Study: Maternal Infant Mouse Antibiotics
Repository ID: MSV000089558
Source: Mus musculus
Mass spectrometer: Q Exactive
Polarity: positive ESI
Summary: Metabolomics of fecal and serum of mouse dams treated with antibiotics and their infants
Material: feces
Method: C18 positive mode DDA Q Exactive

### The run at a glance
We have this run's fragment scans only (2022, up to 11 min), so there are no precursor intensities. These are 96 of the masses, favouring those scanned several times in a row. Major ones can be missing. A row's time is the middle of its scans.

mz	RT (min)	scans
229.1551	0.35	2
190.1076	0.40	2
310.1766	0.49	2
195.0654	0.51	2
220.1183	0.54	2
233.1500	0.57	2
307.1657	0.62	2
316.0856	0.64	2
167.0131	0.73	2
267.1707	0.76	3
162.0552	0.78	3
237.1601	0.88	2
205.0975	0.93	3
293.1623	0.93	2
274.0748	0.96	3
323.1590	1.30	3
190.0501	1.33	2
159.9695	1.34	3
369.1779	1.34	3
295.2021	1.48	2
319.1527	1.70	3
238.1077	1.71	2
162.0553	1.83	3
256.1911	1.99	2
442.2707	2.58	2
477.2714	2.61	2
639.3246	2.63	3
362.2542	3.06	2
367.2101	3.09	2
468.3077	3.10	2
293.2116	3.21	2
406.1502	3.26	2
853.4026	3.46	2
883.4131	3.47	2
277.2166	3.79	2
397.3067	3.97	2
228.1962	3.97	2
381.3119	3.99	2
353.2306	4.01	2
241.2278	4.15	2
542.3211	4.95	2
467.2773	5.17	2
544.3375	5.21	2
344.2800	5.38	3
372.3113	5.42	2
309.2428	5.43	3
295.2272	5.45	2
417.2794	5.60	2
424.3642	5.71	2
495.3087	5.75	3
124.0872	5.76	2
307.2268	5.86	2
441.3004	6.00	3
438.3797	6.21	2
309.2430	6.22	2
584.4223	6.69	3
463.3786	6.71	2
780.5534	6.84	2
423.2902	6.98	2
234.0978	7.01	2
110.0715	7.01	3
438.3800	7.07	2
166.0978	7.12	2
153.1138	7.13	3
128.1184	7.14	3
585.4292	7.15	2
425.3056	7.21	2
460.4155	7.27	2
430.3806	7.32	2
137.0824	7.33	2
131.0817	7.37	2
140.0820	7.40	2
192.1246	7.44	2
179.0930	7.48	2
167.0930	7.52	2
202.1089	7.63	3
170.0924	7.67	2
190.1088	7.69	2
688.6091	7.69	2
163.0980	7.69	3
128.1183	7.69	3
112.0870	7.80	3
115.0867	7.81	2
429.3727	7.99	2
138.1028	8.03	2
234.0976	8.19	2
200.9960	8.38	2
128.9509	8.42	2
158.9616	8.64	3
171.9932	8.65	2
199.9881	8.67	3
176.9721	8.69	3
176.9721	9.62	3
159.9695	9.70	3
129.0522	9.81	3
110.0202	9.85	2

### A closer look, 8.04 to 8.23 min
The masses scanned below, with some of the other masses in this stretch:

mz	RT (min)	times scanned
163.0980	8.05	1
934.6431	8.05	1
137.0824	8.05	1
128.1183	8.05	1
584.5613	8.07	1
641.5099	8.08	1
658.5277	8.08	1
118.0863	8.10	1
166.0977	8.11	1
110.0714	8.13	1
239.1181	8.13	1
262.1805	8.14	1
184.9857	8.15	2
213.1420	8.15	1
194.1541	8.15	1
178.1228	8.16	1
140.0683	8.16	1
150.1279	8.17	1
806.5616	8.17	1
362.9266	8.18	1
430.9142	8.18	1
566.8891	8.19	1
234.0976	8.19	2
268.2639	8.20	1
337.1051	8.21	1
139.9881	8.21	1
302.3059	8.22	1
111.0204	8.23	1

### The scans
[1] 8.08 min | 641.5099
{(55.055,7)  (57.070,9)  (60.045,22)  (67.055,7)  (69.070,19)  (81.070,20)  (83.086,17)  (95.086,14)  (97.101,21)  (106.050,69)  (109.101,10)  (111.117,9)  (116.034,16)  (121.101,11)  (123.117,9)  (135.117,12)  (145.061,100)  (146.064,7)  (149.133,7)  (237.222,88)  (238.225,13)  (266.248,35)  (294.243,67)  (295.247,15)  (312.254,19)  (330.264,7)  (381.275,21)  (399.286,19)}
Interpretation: Likely formula C36H68N2O7 ([M+H]+, ion C36H69N2O7+). Class: Carboxylic acids and derivatives.
Annotated peaks: 55.055 C4H7+ | 57.070 C4H9+ | 60.045 C2H6NO+ | 67.055 C5H7+ | 69.070 C5H9+ | 81.070 C6H9+ | 83.086 C6H11+ | 95.086 C7H11+ | 97.101 C7H13+ | 106.050 C3H8NO3+ | 109.101 C8H13+ | 111.117 C8H15+ | 116.034 C4H6NO3+ | 123.117 C9H15+ | 135.117 C10H15+ | 145.061 C5H9N2O3+ | 149.133 C11H17+ | 237.222 C16H29O+ | 266.248 C17H32NO+ | 294.243 C18H32NO2+ | 312.254 C18H34NO3+ | 330.264 C18H36NO4+ | 381.275 C21H37N2O4+ | 399.286 C21H39N2O5+
Ranked candidates for C36H68N2O7 [M+H]+: CC(C)CCCCCCCCCCCC(=O)OC(CCCCCCCCCCC(C)C)CC(=O)NCC(=O)NC(CO)C(=O)O: 10% | Topostin D (D640), CCCCCCCCCCCCCC(CC(=O)NCC(=O)NC(CO)C(=O)O)OC(=O)CCCCCCCCCCCC(C)C: 8% | something else: 82%

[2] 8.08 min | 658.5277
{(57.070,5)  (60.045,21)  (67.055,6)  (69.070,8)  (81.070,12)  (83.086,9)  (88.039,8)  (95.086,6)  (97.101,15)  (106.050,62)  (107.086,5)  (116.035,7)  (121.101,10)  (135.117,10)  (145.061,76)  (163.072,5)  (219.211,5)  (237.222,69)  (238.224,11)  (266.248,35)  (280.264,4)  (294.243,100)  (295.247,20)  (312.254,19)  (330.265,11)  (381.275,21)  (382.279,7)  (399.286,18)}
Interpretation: Low-mass fragments fit 145.061 C5H9N2O3+, 135.117 C10H15+, 116.035 C4H6NO3+, 106.050 C3H8NO3+, 97.101 C7H13+, 95.086 C7H11+, 88.039 C3H6NO2+, 83.086 C6H11+, 81.070 C6H9+, 69.070 C5H9+, 67.055 C5H7+, 60.045 C2H6NO+, 57.070 C4H9+. Formula candidates: C38H68N5O4+, score 0.19.

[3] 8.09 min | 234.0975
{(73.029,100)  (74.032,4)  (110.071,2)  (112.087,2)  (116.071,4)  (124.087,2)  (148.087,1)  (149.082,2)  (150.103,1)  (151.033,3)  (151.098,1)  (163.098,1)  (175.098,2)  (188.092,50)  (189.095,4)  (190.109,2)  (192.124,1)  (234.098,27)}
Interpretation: Best ion formula, uncertain: C9H16NO6+. The call may need more than this one scan.
Annotated peaks: 73.029 C3H5O2+ | 116.071 C5H10NO2+ | 188.092 C8H14NO4+ | 234.098 precursor
Ranked candidates for C9H15NO6 [M+H]+: 2-[bis(2-formyloxyethyl)amino]ethyl formate, O=COCCN(CCOC=O)CCOC=O: 30% | 3-[bis(2-formyloxyethyl)amino]propanoic acid, O=COCCN(CCOC=O)CCC(=O)O: 4% | 3-[bis(2-carboxyethyl)amino]propanoic acid, O=C(O)CCN(CCC(=O)O)CCC(=O)O: 3% | something else: 63%

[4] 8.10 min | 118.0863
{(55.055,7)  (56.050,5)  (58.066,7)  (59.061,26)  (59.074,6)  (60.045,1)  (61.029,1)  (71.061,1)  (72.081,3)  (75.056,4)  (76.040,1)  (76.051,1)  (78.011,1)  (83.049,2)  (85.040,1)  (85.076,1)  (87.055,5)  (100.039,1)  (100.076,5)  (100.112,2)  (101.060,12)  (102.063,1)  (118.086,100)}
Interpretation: Composition C5H12NO2+; not identified further.
Annotated peaks: 55.055 C4H7+ | 56.050 C3H6N+ | 58.066 C3H8N+ | 61.029 C2H5O2+ | 72.081 C4H10N+ | 76.040 C2H6NO2+ | 83.049 C5H7O+ | 100.076 C5H10NO+ | 101.060 C5H9O2+ | 118.086 precursor

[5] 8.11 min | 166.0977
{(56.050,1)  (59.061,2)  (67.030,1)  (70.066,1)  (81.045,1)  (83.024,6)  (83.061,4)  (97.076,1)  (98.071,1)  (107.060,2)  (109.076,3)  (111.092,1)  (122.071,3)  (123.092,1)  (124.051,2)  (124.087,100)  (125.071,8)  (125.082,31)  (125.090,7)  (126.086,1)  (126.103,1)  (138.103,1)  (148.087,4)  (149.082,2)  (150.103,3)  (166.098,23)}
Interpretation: Likely formula C8H11N3O ([M+H]+, ion C8H12N3O+).
Annotated peaks: 83.024 C3H3N2O+ | 83.061 C4H7N2+ | 124.087 C6H10N3+ | 125.071 C6H9N2O+ | 166.098 precursor
Ranked candidates for C8H11N3O [M+H]+: N-(2,5-dimethylpyrimidin-4-yl)acetamide, CC(=O)Nc1nc(C)ncc1C (in silico): 9% | CC(=O)Nc1cnc(C)nc1C (in silico): 4% | CC(=O)Nc1nc(C)cnc1C (in silico): 4% | something else: 83%

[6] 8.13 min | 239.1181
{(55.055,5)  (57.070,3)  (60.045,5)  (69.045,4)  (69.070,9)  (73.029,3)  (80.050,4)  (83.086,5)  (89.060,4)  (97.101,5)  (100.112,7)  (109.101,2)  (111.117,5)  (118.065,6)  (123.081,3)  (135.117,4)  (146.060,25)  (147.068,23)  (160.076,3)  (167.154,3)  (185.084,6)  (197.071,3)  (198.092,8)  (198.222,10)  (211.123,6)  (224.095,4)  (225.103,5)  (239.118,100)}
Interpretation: Best ion formula, uncertain: C15H15N2O+. This scan alone may not settle the call.
Annotated peaks: 55.055 C4H7+ | 57.070 C4H9+ | 60.045 C2H6NO+ | 69.045 C3H5N2+ | 69.070 C5H9+ | 80.050 C5H6N+ | 118.065 C8H8N+ | 123.081 C8H11O+ | 146.060 C9H8NO+ | 147.068 C9H9NO+• | 160.076 C10H10NO+ | 185.084 C12H11NO+• | 197.071 C12H9N2O+ | 198.092 C13H12NO+ | 211.123 C14H15N2+ | 224.095 C14H12N2O+• | 225.103 C14H13N2O+ | 239.118 precursor

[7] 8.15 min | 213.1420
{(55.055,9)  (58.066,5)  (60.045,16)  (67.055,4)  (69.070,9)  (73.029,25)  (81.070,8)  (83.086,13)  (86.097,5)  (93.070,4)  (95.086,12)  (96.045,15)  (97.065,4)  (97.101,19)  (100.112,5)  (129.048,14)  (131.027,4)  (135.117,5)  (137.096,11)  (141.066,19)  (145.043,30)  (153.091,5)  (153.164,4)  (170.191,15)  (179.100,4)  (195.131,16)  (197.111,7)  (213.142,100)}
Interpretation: Losses from the precursor: H2O to 195.131. Low-mass fragments fit 153.164 C11H21+, 135.117 C10H15+, 100.112 C6H14N+, 97.101 C7H13+, 95.086 C7H11+, 93.070 C7H9+, 86.097 C5H12N+, 83.086 C6H11+, 81.070 C6H9+, 69.070 C5H9+, 67.055 C5H7+, 58.066 C3H8N+, 55.055 C4H7+. Possible markers: 86.097 (leucine or isoleucine immonium).

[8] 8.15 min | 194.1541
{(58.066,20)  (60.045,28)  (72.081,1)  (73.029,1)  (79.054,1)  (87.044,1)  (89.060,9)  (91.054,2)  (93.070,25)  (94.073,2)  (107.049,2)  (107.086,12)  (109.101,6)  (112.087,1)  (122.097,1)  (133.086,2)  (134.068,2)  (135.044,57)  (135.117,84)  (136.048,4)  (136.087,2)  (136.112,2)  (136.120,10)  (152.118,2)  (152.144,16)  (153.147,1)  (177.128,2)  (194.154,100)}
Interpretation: Likely formula C12H19NO ([M+H]+, ion C12H20NO+).
Annotated peaks: 58.066 C3H8N+ | 60.045 C2H6NO+ | 93.070 C7H9+ | 107.086 C8H11+ | 109.101 C8H13+ | 135.117 C10H15+ | 152.144 C10H18N+ | 194.154 precursor
Ranked candidates for C12H19NO [M+H]+: N-(1-adamantyl)acetamide, CC(=O)NC12CC3CC(CC(C3)C1)C2: 6% | N-(4,7,7-trimethyl-3-bicyclo[4.1.0]hept-4-enyl)acetamide, CC(=O)NC1CC2C(C=C1C)C2(C)C: 4% | something else: 90%

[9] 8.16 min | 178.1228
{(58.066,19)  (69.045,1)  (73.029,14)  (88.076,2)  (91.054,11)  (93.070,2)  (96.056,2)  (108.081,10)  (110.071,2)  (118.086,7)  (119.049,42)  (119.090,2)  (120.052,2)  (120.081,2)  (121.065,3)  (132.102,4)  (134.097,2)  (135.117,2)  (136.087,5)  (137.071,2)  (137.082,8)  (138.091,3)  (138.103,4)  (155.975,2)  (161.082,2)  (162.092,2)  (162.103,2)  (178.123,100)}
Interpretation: Likely formula C11H15NO ([M+H]+, ion C11H16NO+).
Annotated peaks: 58.066 C3H8N+ | 91.054 C7H7+ | 108.081 C7H10N+ | 119.049 C8H7O+ | 120.081 C8H10N+ | 121.065 C8H9O+ | 134.097 C9H12N+ | 138.091 C8H12NO+ | 162.092 C10H12NO+ | 178.123 precursor

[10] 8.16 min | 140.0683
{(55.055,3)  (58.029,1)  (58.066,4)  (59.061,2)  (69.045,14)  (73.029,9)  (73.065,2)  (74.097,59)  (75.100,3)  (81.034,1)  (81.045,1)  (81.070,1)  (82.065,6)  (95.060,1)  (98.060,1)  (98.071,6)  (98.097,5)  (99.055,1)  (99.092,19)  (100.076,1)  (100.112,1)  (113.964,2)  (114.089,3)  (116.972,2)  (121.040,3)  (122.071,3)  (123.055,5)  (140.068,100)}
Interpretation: Composition C5H11NNaO2+; not identified further. Another ion of the same compound would help confirm this.

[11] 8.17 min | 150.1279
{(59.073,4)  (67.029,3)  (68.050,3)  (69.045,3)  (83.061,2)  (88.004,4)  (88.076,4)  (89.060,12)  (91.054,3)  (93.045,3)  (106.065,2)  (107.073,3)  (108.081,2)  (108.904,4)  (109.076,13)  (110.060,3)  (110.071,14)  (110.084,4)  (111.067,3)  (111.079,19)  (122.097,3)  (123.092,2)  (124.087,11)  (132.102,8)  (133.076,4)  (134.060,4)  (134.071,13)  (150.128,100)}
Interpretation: Best ion formula, uncertain: C10H16N+.

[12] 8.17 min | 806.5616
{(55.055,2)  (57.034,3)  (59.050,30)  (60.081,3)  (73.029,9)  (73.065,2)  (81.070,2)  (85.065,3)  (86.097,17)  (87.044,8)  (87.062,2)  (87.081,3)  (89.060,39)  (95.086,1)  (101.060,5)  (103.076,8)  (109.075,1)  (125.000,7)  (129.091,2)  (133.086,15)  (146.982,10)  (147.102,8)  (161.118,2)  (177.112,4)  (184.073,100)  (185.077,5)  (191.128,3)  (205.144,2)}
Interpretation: Low-mass fragments fit 147.102 C7H15O3+, 133.086 C6H13O3+, 103.076 C5H11O2+, 101.060 C5H9O2+, 89.060 C4H9O2+, 87.044 C4H7O2+, 86.097 C5H12N+, 73.029 C3H5O2+, 59.050 C3H7O+. Possible markers: 133.086 (polyethylene glycol unit), 89.060 (polyethylene glycol unit).

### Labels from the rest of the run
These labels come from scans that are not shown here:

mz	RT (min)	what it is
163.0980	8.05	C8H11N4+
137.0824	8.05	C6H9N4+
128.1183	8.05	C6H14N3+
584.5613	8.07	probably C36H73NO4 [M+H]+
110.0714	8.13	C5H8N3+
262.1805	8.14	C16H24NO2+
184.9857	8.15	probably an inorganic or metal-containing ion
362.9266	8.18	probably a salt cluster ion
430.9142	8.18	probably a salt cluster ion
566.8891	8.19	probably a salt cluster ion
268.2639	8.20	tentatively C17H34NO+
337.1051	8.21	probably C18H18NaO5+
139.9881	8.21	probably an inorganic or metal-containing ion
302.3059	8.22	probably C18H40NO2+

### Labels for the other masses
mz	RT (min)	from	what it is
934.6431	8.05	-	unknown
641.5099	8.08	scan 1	probably C36H68N2O7 [M+H]+
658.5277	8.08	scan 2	unknown
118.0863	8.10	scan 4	C5H12NO2+
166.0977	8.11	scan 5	probably C8H11N3O [M+H]+
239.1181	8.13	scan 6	tentatively C15H15N2O+
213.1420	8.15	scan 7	unknown
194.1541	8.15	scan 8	probably C12H19NO [M+H]+
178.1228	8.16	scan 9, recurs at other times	probably C11H15NO [M+H]+ (perhaps background, or a peak's tail)
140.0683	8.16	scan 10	probably C5H11NNaO2+
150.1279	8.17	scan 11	tentatively C10H16N+
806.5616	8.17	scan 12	unknown
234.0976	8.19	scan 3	tentatively C9H16NO6+
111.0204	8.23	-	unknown